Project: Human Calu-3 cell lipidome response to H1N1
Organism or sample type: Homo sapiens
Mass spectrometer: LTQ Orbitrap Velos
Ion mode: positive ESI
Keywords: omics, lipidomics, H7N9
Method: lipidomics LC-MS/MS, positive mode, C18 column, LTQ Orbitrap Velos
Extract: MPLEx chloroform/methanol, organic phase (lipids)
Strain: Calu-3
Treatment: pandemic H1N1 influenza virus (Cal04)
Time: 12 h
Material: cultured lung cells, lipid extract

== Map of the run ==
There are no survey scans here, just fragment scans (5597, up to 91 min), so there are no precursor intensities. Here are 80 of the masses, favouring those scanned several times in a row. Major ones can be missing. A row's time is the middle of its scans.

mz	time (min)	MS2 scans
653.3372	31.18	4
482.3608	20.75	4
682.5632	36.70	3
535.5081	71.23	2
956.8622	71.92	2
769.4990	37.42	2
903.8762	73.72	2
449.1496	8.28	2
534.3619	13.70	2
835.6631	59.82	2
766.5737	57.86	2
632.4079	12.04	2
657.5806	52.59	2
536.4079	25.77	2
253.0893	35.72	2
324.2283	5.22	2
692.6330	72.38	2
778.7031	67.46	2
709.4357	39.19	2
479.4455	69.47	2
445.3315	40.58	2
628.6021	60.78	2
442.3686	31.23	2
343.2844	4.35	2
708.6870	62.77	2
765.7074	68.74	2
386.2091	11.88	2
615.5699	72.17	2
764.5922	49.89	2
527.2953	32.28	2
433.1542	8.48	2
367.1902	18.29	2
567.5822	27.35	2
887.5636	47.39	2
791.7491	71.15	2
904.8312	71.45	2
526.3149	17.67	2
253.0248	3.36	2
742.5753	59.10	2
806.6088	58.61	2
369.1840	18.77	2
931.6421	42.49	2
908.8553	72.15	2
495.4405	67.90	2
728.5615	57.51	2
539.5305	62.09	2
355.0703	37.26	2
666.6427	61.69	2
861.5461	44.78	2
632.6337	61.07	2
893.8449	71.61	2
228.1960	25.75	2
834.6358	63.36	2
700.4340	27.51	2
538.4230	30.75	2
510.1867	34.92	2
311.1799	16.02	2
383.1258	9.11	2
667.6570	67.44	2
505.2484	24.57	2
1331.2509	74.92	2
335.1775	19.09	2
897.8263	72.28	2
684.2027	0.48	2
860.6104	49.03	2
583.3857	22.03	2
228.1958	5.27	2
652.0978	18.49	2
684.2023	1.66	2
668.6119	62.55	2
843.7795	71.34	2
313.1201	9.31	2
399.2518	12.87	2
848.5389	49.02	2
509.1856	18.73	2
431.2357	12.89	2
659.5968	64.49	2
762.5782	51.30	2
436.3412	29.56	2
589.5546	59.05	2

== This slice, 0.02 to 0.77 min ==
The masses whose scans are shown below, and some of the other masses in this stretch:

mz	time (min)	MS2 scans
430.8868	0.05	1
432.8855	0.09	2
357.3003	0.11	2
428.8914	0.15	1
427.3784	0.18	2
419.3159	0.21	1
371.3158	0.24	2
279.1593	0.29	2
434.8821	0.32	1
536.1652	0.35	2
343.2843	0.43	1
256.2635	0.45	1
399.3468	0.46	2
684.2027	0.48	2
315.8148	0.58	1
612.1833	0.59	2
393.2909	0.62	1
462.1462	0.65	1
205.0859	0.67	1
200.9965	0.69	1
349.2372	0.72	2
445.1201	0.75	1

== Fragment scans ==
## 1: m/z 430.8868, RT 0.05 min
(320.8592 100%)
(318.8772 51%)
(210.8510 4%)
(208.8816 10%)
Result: Reads as inorganic or metal-containing ion. This scan alone may not settle the call. (p = 0.74)

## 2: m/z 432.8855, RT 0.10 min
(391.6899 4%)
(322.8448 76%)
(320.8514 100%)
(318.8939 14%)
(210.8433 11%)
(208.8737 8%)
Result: Reads as inorganic or metal-containing ion. This scan alone may not settle the call. (p = 0.78)

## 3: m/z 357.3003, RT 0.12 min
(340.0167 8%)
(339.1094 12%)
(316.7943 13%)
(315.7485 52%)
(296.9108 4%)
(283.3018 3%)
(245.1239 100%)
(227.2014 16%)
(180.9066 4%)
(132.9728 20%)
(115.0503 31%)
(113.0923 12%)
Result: Ion formula C21H41O4+; adduct and structure open. This scan alone may not settle the call. Much of the strong signal is not assigned to this ion.

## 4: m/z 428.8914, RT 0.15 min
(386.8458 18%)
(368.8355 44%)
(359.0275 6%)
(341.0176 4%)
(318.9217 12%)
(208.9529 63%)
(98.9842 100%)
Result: Likely Tris(1,3-dichloro-2-propyl) phosphate, O=P(OC(CCl)CCl)(OC(CCl)CCl)OC(CCl)CCl or a close isomer (C9H15Cl6O4P, [M+H]+). (p = 0.75). Class: Organic phosphoric acids and derivatives.
Chance of each structure for C9H15Cl6O4P [M+H]+: 39% Tris(1,3-dichloro-2-propyl) phosphate, O=P(OC(CCl)CCl)(OC(CCl)CCl)OC(CCl)CCl; 61% other
Fragment ions: 208.9529: C3H8Cl2O4P+; 368.8355: C6H8Cl6O3P+ loss of C3H8O; 386.8458: C6H10Cl6O4P+ loss of C3H6

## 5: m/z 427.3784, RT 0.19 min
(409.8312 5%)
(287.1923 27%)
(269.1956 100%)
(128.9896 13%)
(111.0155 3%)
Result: Ion formula C26H51O4+; adduct and structure open. This scan alone may not settle the call. Much of the strong signal is not assigned to this ion.

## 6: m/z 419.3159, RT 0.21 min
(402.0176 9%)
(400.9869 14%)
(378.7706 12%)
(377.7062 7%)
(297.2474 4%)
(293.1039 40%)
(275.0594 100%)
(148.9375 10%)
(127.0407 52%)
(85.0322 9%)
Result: Tentative composition C26H43O4+. This scan alone may not settle the call. Much of the strong signal is not assigned to this ion.

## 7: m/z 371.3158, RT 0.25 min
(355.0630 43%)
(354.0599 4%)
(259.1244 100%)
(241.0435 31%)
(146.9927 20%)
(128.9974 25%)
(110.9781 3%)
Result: Ion formula C22H43O4+; adduct and structure open. This scan alone may not settle the call. Much of the strong signal is not assigned to this ion.

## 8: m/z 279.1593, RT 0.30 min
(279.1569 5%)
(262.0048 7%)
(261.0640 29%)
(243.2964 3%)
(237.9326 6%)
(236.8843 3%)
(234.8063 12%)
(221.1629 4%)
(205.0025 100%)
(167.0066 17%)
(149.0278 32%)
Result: Ion formula C16H23O4+; adduct and structure open. This scan alone may not settle the call. Much of the strong signal is not assigned to this ion.

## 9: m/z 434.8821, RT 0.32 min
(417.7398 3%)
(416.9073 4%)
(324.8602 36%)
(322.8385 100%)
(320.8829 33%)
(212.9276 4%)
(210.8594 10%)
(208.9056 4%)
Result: Reads as inorganic or metal-containing ion. (p = 0.80)

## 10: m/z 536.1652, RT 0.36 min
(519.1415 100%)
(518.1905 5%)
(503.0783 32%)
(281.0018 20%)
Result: Reads as siloxane background ion. This scan alone may not settle the call. (p = 0.93)

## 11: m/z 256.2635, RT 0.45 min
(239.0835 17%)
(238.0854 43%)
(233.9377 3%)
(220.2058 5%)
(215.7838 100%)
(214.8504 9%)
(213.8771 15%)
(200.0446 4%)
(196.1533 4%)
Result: Tentative composition C16H34NO+. Much of the strong signal is not assigned to this ion.

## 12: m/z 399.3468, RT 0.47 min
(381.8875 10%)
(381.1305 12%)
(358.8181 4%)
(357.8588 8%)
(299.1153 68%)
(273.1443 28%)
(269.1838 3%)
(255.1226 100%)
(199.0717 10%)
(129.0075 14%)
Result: Tentative composition C24H47O4+. Much of the strong signal is not assigned to this ion.

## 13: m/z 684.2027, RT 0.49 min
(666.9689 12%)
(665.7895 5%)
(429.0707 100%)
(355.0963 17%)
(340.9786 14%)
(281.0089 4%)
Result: Reads as siloxane background ion. This scan alone may not settle the call. (p = 0.93)

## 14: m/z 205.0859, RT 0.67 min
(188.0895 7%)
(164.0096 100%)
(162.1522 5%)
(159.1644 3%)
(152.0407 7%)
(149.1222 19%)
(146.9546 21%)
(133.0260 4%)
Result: Tentative composition C12H13O3+. This scan alone may not settle the call. Much of the strong signal is not assigned to this ion.

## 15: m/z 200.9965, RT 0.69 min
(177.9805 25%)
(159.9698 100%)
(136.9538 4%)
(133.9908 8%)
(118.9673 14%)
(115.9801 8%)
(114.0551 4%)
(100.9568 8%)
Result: Reads as inorganic or metal-containing ion. (p = 0.80)

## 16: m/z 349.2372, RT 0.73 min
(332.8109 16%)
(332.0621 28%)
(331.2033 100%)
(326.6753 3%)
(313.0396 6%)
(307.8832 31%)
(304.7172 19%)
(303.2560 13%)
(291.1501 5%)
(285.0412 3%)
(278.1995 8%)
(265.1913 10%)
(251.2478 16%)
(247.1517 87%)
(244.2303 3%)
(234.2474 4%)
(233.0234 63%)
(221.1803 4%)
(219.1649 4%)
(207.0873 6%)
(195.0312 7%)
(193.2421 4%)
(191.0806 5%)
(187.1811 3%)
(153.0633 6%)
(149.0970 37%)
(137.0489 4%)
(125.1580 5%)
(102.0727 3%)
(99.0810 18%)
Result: Tentative composition C21H33O4+. This scan alone may not settle the call. Much of the strong signal is not assigned to this ion.

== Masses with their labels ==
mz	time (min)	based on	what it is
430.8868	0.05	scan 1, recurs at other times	probably an inorganic or metal-containing ion (perhaps background, or a peak's tail)
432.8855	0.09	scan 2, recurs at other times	probably an inorganic or metal-containing ion (perhaps background, or a peak's tail)
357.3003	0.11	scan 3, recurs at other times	probably C21H41O4+ (the spectrum may be mixed) (perhaps background, or a peak's tail)
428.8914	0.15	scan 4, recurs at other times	likely Tris(1,3-dichloro-2-propyl) phosphate or an isomer, C9H15Cl6O4P [M+H]+, usually a lab contaminant (perhaps background, or a peak's tail)
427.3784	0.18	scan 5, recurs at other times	probably C26H51O4+ (the spectrum may be mixed) (perhaps background, or a peak's tail)
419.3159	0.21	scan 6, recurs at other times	tentatively C26H43O4+ (the spectrum may be mixed) (perhaps background, or a peak's tail)
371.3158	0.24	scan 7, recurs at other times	probably C22H43O4+ (the spectrum may be mixed) (perhaps background, or a peak's tail)
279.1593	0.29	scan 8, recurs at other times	probably C16H23O4+ (the spectrum may be mixed) (perhaps background, or a peak's tail)
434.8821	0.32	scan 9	probably an inorganic or metal-containing ion
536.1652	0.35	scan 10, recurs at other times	probably a siloxane background ion (perhaps background, or a peak's tail)
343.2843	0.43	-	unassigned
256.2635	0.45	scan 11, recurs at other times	tentatively C16H34NO+ (the spectrum may be mixed) (perhaps background, or a peak's tail)
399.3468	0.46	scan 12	tentatively C24H47O4+ (the spectrum may be mixed)
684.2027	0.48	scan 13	probably a siloxane background ion
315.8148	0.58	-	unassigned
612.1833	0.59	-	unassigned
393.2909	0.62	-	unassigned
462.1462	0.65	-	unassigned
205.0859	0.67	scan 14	tentatively C12H13O3+ (the spectrum may be mixed)
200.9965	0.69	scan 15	probably an inorganic or metal-containing ion
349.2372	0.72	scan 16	tentatively C21H33O4+ (the spectrum may be mixed)
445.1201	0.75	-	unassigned